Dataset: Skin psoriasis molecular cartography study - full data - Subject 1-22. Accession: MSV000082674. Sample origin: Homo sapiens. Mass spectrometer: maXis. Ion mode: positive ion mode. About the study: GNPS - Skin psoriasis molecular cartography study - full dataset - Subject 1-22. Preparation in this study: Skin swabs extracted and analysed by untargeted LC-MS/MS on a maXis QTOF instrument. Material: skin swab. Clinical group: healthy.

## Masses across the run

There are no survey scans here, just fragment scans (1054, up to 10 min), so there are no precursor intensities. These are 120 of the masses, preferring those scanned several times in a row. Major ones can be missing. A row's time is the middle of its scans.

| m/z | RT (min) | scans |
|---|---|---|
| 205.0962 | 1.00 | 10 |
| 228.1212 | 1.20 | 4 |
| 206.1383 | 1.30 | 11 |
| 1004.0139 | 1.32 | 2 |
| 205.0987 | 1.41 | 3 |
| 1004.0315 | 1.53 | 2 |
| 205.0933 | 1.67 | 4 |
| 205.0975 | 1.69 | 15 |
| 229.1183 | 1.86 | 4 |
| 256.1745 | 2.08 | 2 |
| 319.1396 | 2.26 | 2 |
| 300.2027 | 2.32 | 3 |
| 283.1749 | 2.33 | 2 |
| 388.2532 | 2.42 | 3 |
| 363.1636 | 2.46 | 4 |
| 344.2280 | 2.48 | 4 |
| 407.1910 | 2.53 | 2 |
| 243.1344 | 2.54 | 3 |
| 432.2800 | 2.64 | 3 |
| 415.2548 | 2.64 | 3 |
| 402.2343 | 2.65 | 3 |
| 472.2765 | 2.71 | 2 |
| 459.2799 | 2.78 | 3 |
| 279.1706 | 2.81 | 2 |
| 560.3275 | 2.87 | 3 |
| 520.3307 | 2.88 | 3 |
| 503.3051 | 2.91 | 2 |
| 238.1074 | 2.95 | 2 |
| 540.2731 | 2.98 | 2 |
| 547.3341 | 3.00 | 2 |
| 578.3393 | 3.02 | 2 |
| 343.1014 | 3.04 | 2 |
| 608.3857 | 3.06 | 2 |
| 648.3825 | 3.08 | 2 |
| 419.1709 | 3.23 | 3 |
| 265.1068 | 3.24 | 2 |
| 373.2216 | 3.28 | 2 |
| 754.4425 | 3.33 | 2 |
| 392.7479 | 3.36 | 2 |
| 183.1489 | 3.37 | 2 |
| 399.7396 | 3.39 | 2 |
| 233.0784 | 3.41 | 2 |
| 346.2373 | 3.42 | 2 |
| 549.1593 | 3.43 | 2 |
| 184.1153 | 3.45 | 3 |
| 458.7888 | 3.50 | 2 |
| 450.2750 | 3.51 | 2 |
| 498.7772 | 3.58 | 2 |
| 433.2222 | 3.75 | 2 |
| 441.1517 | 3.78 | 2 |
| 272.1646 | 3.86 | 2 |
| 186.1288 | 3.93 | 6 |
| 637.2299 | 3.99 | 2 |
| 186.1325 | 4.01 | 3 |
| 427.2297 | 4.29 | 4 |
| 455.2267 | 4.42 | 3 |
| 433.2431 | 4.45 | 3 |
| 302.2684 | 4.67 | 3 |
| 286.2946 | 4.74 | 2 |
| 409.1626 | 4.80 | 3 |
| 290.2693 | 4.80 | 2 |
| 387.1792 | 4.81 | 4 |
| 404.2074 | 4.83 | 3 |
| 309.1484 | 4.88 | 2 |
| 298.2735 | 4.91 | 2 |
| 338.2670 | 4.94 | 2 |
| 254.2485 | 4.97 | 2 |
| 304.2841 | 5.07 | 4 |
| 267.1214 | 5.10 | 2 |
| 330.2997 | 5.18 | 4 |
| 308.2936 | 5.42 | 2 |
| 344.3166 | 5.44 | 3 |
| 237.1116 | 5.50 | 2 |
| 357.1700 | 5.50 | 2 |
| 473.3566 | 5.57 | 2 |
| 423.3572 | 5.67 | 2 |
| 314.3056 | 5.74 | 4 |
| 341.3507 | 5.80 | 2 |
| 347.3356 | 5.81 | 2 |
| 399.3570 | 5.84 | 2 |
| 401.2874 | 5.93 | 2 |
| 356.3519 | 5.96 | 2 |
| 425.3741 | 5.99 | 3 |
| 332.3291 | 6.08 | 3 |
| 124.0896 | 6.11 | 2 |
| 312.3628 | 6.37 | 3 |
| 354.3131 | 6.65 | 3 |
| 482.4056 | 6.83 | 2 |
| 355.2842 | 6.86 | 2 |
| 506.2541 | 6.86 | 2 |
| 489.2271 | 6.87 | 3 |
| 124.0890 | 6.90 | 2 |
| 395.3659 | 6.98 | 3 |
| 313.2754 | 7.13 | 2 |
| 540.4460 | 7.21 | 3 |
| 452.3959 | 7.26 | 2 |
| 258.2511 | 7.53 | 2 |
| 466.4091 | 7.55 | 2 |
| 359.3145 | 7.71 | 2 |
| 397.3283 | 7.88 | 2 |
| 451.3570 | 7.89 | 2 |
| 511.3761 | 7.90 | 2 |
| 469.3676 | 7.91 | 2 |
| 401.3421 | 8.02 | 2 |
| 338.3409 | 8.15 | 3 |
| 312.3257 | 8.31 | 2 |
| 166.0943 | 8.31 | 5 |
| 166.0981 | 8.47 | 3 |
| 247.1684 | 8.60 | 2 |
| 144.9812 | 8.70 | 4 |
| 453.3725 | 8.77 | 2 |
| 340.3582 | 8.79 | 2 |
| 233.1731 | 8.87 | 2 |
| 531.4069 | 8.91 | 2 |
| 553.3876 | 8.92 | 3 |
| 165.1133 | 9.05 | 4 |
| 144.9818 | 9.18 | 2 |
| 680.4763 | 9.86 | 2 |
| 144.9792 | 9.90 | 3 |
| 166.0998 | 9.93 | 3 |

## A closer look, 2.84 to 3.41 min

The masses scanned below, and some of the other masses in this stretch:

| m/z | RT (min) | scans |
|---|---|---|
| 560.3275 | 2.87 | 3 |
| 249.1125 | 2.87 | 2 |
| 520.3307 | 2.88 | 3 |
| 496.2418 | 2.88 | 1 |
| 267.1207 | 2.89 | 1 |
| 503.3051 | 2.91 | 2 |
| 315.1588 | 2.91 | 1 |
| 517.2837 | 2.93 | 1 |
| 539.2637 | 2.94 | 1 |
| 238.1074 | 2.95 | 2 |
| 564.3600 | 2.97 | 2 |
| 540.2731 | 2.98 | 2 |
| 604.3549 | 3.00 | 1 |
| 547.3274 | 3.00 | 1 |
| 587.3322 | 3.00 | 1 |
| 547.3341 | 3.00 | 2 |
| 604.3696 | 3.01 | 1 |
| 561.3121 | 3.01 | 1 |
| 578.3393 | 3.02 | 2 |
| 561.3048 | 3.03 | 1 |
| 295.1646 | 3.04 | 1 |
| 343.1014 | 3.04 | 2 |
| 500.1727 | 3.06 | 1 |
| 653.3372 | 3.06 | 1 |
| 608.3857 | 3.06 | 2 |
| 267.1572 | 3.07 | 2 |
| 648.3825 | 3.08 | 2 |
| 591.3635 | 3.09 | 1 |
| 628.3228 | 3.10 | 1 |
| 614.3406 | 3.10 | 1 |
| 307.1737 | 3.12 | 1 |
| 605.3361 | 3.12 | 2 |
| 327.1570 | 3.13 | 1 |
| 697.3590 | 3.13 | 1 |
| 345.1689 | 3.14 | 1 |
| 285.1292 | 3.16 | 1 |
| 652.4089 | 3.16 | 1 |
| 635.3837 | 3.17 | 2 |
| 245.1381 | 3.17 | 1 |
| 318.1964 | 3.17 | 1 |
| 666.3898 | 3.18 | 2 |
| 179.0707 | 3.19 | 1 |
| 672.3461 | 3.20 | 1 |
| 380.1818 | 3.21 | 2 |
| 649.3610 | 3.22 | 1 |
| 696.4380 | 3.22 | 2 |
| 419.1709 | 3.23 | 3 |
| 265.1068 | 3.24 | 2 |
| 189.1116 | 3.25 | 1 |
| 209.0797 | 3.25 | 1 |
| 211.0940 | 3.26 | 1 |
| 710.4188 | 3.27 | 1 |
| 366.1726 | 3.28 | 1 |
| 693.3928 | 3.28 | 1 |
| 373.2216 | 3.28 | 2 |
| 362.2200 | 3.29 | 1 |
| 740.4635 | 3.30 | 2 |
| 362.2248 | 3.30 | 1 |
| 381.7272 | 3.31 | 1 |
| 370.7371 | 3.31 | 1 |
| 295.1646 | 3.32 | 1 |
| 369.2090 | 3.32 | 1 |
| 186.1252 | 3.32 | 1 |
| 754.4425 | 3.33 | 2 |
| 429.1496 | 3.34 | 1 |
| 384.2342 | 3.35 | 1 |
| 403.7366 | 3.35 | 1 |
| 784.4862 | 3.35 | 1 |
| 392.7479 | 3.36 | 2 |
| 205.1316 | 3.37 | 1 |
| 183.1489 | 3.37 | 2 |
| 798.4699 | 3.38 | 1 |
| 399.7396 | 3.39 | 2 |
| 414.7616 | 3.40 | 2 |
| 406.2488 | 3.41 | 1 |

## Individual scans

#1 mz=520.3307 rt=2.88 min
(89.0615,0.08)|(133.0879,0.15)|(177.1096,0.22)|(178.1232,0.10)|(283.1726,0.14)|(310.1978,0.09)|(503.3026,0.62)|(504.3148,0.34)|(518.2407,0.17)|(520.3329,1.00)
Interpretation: Ion formula C22H50NO12+; adduct and structure open. A better scan would help confirm this.

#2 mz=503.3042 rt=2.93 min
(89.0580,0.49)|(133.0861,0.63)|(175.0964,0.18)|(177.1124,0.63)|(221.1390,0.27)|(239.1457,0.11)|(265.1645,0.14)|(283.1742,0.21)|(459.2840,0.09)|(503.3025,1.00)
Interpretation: [M+H]+ of C22H46O12, probably undecaethylene glycol, OCCOCCOCCOCCOCCOCCOCCOCCOCCOCCOCCO. A better scan would help confirm this.
Candidates for C22H46O12 [M+H]+, with the chance of each:
undecaethylene glycol, OCCOCCOCCOCCOCCOCCOCCOCCOCCOCCOCCO 0.78
something else 0.22
Assigned peaks:
133.0861: C6H13O3+ from *CCOCCOCCO
175.0964: C8H15O4+
177.1124: C8H17O4+ from *CCOCCOCCOCCO
221.1390: C10H21O5+ from *CCOCCOCCOCCOCCO
265.1645: C12H25O6+ from *CCOCCOCCOCCOCCOCCO
283.1742: C12H27O7+ from *OCCOCCOCCOCCOCCOCCO
503.3025: precursor

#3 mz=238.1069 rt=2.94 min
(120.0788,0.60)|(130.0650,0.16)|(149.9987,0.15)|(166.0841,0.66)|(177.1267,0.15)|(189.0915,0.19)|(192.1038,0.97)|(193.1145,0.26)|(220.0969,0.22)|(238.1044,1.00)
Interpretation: Precursor loses H2O to 220.0969. Small ions: 130.0650 C9H8N+. Often a marker: 130.0650 (indole methylene); isomers are possible.

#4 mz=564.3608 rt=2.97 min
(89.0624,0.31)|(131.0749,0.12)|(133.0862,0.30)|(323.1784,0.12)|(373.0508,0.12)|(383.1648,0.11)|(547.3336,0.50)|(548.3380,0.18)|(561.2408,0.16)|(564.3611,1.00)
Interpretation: Ion formula C24H54NO13+; adduct and structure open. A better scan would help confirm this.

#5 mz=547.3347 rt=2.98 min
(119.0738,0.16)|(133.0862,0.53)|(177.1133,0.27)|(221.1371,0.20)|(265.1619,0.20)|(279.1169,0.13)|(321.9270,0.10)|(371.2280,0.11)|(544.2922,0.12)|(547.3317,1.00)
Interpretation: [M+H]+ of C24H50O13, probably dodecaethylene glycol, OCCOCCOCCOCCOCCOCCOCCOCCOCCOCCOCCOCCO.

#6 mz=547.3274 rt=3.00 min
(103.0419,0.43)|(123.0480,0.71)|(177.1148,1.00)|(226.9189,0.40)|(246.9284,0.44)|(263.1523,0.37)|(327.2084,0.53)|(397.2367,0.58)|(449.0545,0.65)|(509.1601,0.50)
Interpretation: Ion formula probably C24H51O13+. A better scan would help confirm this. Much of the strong signal is not assigned to this ion.

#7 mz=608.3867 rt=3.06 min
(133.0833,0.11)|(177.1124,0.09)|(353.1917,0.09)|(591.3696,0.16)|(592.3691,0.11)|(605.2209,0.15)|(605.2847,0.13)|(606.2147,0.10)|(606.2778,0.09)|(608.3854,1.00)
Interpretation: Ion formula probably C26H58NO14+. A better scan would help confirm this.

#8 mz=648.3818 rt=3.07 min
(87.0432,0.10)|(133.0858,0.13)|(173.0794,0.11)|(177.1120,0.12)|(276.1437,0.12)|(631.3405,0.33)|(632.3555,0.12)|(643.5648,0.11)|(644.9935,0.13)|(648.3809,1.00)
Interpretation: Ion formula probably C28H58NO15+. A better scan would help confirm this.

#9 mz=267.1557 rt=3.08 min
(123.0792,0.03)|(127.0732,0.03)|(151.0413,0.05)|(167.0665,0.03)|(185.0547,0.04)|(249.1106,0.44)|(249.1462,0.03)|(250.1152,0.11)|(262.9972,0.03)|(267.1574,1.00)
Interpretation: Ion formula C13H24NaO4+; adduct and structure open.

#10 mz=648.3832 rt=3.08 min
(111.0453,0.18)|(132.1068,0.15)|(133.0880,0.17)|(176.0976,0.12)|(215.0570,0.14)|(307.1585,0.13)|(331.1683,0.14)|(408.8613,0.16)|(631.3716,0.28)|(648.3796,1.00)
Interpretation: Ion formula probably C28H58NO15+. A better scan would help confirm this.

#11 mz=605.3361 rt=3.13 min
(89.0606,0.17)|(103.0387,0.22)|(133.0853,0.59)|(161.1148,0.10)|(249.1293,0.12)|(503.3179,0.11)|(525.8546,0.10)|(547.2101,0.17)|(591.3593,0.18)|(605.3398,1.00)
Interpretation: Small ions: 103.0387 C4H7O3+, 89.0606 C4H9O2+. Often a marker: 89.0606 (polyethylene glycol unit); isomers are possible.

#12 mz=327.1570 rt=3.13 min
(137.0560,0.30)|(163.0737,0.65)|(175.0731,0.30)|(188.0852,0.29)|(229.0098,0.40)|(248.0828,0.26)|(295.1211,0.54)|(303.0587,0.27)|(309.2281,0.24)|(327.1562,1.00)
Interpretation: Ion formula C20H23O4+; adduct and structure open. A better scan would help confirm this. Much of the strong signal is not assigned to this ion.

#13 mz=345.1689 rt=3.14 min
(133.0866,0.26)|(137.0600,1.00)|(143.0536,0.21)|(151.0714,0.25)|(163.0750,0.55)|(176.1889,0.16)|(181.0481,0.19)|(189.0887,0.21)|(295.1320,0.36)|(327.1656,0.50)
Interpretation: Ion formula C20H25O5+; adduct and structure open.
Candidates, with the chance of each:
Secoisolariciresinol, COc1cc(CC(CO)C(CO)Cc2ccc(O)c(OC)c2)ccc1O as [M+H-H2O]+ 0.25
3,4-Divanillyltetrahydrofuran, COc1cc(CC2COCC2Cc2ccc(O)c(OC)c2)ccc1O as [M+H]+ 0.15
something else 0.60
Assigned peaks:
137.0600: C8H9O2+
163.0750: C10H11O2+
181.0481: C9H9O4+
295.1320: C19H19O3+

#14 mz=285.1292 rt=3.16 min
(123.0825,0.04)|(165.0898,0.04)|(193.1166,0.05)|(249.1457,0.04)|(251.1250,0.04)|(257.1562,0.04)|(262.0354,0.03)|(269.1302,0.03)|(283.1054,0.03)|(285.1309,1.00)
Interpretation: Ion formula C12H22NaO6+; adduct and structure open. Another ion of the same compound would help confirm this.

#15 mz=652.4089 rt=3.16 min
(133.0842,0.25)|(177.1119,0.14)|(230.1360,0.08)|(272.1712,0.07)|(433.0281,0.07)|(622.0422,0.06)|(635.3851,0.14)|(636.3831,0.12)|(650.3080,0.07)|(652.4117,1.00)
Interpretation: Ion formula probably C28H62NO15+.

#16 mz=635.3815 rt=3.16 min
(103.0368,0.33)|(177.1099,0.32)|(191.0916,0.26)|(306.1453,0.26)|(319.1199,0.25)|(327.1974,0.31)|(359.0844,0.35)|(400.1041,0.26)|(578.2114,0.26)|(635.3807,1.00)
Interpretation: Ion formula probably C28H59O15+. A better scan would help confirm this. Much of the strong signal is not assigned to this ion.

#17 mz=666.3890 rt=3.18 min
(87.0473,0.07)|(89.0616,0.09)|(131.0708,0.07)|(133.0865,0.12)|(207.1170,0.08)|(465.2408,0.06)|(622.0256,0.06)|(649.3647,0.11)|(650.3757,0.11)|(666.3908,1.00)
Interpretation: Precursor loses NH3 to 649.3647. Small ions: 133.0865 C6H13O3+, 131.0708 C6H11O3+. Often a marker: 133.0865 (polyethylene glycol unit); isomers are possible.

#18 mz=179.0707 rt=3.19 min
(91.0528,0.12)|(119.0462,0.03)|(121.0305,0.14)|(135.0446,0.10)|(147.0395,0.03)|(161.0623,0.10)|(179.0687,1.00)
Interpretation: C10H11O3+; most likely C10H10O3 as [M+H]+. No structure assigned.

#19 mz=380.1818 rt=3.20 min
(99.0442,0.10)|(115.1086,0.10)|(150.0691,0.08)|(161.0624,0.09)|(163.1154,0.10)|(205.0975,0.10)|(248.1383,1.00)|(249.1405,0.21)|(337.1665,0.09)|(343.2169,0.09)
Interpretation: Ion formula probably C18H26N3O6+.
Assigned peaks:
99.0442: C5H7O2+
205.0975: C11H13N2O2+
248.1383: C13H18N3O2+

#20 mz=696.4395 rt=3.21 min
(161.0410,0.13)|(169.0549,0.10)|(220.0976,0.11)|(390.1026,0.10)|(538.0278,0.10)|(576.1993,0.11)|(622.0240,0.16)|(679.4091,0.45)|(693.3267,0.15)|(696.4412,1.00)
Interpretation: Ion formula probably C30H66NO16+. A better scan would help confirm this.

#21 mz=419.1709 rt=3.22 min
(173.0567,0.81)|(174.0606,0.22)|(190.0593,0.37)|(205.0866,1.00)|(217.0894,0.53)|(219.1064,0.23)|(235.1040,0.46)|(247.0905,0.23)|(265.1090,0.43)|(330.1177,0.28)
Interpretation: Ion formula C22H27O8+; adduct and structure open. A better scan would help confirm this. Much of the strong signal is not assigned to this ion.

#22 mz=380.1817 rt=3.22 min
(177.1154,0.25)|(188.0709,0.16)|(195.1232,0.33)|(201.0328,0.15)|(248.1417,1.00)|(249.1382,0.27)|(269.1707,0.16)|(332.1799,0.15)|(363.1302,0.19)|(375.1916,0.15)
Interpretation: C18H26N3O6+; most likely C18H25N3O6 as [M+H]+. No structure assigned. A better scan would help confirm this.
Candidates for C18H25N3O6 [M+H]+, with the chance of each:
CCCCCC(=O)Cc1cnc2ccn(C3OC(CO)C(O)C3O)c(=O)n12 0.35
something else 0.65
Assigned peaks:
177.1154: C11H15NO+•
188.0709: C11H10NO2+
195.1232: C8H19O5+
248.1417: C15H20O3+•
249.1382: C17H17N2+

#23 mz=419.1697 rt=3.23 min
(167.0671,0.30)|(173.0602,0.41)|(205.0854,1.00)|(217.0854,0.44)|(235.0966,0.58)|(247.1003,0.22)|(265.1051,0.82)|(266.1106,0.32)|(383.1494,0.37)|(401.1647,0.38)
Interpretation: Tentatively syringaresinol, COc1cc(C2OCC3C(c4cc(OC)c(O)c(OC)c4)OCC23)cc(OC)c1O (C22H26O8, [M+H]+).
Candidates for C22H26O8 [M+H]+, with the chance of each:
syringaresinol, COc1cc(C2OCC3C(c4cc(OC)c(O)c(OC)c4)OCC23)cc(OC)c1O 0.57
something else 0.43
Assigned peaks:
173.0602: C11H9O2+
205.0854: C12H13O3+
217.0854: C13H13O3+
235.0966: C13H15O4+
265.1051: C14H17O5+
383.1494: C22H23O6+ loss of 2 H2O

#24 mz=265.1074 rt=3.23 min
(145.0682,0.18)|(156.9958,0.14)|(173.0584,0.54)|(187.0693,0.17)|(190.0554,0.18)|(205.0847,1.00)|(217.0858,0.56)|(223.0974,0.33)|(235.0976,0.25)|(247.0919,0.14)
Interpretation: Ion formula probably C14H17O5+. May be an in-source fragment.
Assigned peaks:
173.0584: C11H9O2+ loss of C3H8O3
205.0847: C12H13O3+ loss of C2H4O2
217.0858: C13H13O3+ loss of CH4O2
223.0974: C12H15O4+ loss of C2H2O
235.0976: C13H15O4+ loss of CH2O

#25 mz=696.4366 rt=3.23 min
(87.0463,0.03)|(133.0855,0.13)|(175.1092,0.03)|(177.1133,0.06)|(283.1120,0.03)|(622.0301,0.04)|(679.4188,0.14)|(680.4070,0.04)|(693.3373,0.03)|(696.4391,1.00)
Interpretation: Ion formula probably C30H66NO16+.

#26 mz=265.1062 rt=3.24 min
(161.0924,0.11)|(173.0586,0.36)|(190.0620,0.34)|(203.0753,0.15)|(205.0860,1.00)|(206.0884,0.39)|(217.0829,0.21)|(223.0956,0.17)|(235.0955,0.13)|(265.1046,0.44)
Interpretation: Ion formula C14H17O5+; adduct and structure open. A better scan would help confirm this.
Assigned peaks:
173.0586: C11H9O2+ loss of C3H8O3
190.0620: C11H10O3+•
205.0860: C12H13O3+ loss of C2H4O2
223.0956: C12H15O4+ loss of C2H2O
235.0955: C13H15O4+ loss of CH2O
265.1046: precursor

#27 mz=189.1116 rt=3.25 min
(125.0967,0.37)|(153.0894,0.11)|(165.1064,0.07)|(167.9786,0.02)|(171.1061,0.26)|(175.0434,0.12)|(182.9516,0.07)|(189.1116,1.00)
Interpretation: Ion formula C9H17O4+; adduct and structure open. A better scan would help confirm this.

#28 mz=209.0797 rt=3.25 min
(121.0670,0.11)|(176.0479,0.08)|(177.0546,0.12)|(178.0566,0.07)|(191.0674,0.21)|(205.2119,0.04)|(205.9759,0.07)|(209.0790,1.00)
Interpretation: C11H13O4+; most likely C11H12O4 as [M+H]+. No structure assigned.

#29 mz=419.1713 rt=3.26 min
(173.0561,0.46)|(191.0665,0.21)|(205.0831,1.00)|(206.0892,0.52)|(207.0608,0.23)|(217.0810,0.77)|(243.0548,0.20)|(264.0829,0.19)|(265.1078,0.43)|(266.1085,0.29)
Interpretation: Ion formula probably C22H27O8+. Much of the strong signal is not assigned to this ion.

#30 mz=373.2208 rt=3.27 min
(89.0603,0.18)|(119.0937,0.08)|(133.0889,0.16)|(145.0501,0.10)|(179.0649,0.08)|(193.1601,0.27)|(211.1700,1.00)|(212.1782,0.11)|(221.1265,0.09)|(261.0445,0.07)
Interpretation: C19H33O7+; most likely C19H32O7 as [M+H]+. No structure assigned.
Assigned peaks:
89.0603: C4H9O2+
145.0501: C6H9O4+
211.1700: C13H23O2+

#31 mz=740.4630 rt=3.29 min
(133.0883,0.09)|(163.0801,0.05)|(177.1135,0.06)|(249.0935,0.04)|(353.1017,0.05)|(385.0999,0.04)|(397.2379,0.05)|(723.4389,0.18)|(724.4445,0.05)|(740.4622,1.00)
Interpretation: Ion formula probably C32H70NO17+. A better scan would help confirm this.

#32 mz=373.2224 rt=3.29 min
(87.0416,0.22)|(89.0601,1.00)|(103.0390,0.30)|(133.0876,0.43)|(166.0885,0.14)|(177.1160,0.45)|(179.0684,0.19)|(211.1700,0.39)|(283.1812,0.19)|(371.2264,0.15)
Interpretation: Ion formula C19H33O7+; adduct and structure open. A better scan would help confirm this.

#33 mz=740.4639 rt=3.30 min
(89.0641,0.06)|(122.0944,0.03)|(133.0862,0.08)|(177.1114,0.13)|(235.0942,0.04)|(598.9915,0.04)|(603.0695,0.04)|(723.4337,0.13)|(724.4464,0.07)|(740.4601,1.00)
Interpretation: Ion formula probably C32H70NO17+.

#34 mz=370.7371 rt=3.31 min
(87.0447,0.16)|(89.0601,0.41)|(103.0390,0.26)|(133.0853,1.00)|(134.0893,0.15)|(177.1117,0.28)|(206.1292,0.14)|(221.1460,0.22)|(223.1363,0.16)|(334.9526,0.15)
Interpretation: Small ions: 103.0390 C4H7O3+, 89.0601 C4H9O2+, 87.0447 C4H7O2+. Often a marker: 89.0601 (polyethylene glycol unit); isomers are possible.

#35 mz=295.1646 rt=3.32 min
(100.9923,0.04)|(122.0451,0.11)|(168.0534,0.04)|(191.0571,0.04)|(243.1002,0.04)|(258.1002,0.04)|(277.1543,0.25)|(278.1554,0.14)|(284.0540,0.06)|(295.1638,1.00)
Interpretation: Ion formula probably C15H23N2O4+. A better scan would help confirm this.

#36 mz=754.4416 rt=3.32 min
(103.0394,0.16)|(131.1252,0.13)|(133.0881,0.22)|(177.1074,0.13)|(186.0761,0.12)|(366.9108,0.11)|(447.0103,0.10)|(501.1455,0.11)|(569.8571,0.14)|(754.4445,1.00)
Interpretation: Small ions: 103.0394 C4H7O3+.

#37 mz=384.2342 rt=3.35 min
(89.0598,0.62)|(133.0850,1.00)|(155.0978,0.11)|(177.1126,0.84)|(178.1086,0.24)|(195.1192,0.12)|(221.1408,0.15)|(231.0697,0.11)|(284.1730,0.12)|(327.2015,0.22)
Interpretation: Small ions: 89.0598 C4H9O2+. Often a marker: 89.0598 (polyethylene glycol unit); isomers are possible.

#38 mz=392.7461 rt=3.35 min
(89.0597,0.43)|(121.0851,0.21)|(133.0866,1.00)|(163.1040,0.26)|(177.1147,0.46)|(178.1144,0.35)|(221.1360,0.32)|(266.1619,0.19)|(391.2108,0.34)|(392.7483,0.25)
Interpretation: Small ions: 121.0851 C5H13O3+, 89.0597 C4H9O2+. Often a marker: 89.0597 (polyethylene glycol unit); isomers are possible.

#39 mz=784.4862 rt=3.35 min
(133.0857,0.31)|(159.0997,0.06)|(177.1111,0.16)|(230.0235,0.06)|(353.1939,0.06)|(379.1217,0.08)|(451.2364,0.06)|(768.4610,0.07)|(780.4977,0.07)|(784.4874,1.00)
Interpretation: Ion formula probably C34H74NO18+. A better scan would help confirm this.
Assigned peaks:
133.0857: C6H13O3+
177.1111: C8H17O4+
353.1939: C19H29O6+
379.1217: C15H23O11+
768.4610: C33H70NO18+ loss of CH4
784.4874: precursor

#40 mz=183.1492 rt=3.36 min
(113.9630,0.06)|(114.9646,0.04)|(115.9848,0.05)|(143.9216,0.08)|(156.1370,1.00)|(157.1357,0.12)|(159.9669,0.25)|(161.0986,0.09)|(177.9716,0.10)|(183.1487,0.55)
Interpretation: C10H19N2O+; most likely C10H18N2O as [M+H]+. No structure assigned. A better scan would help confirm this.
Assigned peaks:
156.1370: C9H18NO+ loss of HCN
183.1487: precursor

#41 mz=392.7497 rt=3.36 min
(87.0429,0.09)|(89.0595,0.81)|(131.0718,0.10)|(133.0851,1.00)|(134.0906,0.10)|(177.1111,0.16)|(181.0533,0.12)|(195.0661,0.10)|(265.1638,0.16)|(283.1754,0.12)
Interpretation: Small ions: 89.0595 C4H9O2+, 87.0429 C4H7O2+. Often a marker: 89.0595 (polyethylene glycol unit); isomers are possible.

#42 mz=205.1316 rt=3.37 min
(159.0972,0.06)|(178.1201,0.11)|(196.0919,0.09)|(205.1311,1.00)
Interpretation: Appears at about the same time as scan 40, and the two masses fit one molecule, C10H18N2O, as [M+H]+ there and [M+Na]+ here. So this ion is probably C10H18N2NaO+.

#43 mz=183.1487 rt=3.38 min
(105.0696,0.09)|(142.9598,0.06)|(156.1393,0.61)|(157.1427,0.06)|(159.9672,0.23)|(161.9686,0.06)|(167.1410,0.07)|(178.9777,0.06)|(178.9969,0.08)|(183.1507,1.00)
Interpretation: Small ions: 156.1393 C9H18NO+.

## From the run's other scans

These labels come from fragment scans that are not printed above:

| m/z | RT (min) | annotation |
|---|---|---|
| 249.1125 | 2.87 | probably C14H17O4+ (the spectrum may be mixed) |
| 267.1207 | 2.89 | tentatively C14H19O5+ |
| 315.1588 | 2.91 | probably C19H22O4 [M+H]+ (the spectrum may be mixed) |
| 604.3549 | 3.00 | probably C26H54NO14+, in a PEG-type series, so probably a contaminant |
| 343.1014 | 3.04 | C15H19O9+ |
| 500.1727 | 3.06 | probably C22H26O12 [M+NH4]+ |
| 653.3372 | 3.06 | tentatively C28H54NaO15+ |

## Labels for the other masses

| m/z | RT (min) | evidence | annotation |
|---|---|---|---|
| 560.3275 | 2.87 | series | likely an ethoxylated polymer, one of a series 44.026 Da apart in neutral mass |
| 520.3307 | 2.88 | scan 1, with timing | probably [M+NH4]+ of the molecule that gives 503.3051 (likely undecaethylene glycol), usually a lab contaminant |
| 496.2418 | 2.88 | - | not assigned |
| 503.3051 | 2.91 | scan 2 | likely undecaethylene glycol, C22H46O12 [M+H]+, usually a lab contaminant |
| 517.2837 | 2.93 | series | likely an ethoxylated polymer, one of a series 44.026 Da apart in neutral mass |
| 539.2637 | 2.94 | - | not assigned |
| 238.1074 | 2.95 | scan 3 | not assigned |
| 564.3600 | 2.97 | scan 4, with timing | probably [M+NH4]+ of the molecule that gives 547.3341 (likely dodecaethylene glycol), usually a lab contaminant |
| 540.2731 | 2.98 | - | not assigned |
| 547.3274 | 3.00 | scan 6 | tentatively C24H51O13+ (the spectrum may be mixed), in a PEG-type series, so probably a contaminant |
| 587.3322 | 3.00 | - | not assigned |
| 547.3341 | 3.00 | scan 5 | likely dodecaethylene glycol, C24H50O13 [M+H]+, usually a lab contaminant |
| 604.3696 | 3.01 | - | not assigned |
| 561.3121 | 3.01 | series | likely an ethoxylated polymer, one of a series 44.026 Da apart in neutral mass |
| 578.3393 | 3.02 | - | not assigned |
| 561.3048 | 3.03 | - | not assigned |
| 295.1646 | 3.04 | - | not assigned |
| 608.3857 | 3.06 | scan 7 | tentatively C26H58NO14+, in a PEG-type series, so probably a contaminant |
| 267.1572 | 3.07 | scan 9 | probably C13H24NaO4+ |
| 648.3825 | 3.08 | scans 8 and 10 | tentatively C28H58NO15+, in a PEG-type series, so probably a contaminant |
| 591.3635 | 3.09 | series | likely an ethoxylated polymer, one of a series 44.026 Da apart in neutral mass |
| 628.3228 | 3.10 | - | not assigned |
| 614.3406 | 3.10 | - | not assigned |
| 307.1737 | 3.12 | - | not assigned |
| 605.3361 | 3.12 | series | likely an ethoxylated polymer, one of a series 44.026 Da apart in neutral mass |
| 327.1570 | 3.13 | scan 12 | probably C20H23O4+ (the spectrum may be mixed) |
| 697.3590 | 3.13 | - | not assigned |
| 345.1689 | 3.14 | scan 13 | C20H25O5+ |
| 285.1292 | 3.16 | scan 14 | probably C12H22NaO6+ |
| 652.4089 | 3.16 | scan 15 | tentatively C28H62NO15+, in a PEG-type series, so probably a contaminant |
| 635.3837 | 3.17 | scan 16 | tentatively C28H59O15+ (the spectrum may be mixed) |
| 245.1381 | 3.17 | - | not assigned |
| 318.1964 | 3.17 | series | likely an ethoxylated polymer, one of a series 44.026 Da apart in neutral mass |
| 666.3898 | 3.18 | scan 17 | not assigned |
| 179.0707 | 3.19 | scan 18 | probably C10H10O3 [M+H]+ |
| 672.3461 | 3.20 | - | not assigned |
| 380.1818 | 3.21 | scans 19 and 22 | probably C18H25N3O6 [M+H]+ |
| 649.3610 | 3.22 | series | likely an ethoxylated polymer, one of a series 44.026 Da apart in neutral mass |
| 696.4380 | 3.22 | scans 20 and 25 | tentatively C30H66NO16+, in a PEG-type series, so probably a contaminant |
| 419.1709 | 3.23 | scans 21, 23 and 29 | tentatively syringaresinol, C22H26O8 [M+H]+ |
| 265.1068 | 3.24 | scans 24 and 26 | tentatively C14H17O5+ |
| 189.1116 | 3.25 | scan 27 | probably C9H17O4+ |
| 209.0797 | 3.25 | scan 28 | probably C11H12O4 [M+H]+ |
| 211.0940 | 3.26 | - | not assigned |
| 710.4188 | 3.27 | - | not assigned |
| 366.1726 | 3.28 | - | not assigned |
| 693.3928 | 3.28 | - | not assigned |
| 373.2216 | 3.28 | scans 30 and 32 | probably C19H32O7 [M+H]+ |
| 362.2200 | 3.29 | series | likely an ethoxylated polymer, one of a series 44.026 Da apart in neutral mass |
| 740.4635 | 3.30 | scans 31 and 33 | tentatively C32H70NO17+, in a PEG-type series, so probably a contaminant |
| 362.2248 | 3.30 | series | likely an ethoxylated polymer, one of a series 44.026 Da apart in neutral mass |
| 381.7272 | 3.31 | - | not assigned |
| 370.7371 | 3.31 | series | likely an ethoxylated polymer, one of a series 44.026 Da apart in neutral mass |
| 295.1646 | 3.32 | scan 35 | tentatively C15H23N2O4+ |
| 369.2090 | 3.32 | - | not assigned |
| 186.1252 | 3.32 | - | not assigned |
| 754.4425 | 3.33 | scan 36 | not assigned |
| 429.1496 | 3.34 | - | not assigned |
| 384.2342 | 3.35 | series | likely an ethoxylated polymer, one of a series 44.026 Da apart in neutral mass |
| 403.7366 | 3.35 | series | likely an ethoxylated polymer, one of a series 44.026 Da apart in neutral mass |
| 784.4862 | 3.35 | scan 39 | tentatively C34H74NO18+, in a PEG-type series, so probably a contaminant |
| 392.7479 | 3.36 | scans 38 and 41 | not assigned |
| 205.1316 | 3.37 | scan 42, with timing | probably [M+Na]+ of the molecule that gives 183.1489 (C10H18N2O) |
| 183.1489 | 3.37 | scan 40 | probably C10H18N2O [M+H]+ |
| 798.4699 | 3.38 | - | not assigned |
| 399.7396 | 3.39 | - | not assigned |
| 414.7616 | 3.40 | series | likely an ethoxylated polymer, one of a series 44.026 Da apart in neutral mass |
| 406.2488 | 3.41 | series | likely an ethoxylated polymer, one of a series 44.026 Da apart in neutral mass |

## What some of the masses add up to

- At 2.91 min, 2 masses probably come from one molecule, likely undecaethylene glycol (C22H46O12), usually a lab contaminant: 503.3051 [M+H]+ and 520.3307 [M+NH4]+.
- At 3.00 min, 2 masses probably come from one molecule, likely dodecaethylene glycol (C24H50O13), usually a lab contaminant: 547.3341 [M+H]+ and 564.3600 [M+NH4]+.
- At 3.37 min, 2 masses probably come from one molecule, C10H18N2O: 183.1489 [M+H]+ and 205.1316 [M+Na]+.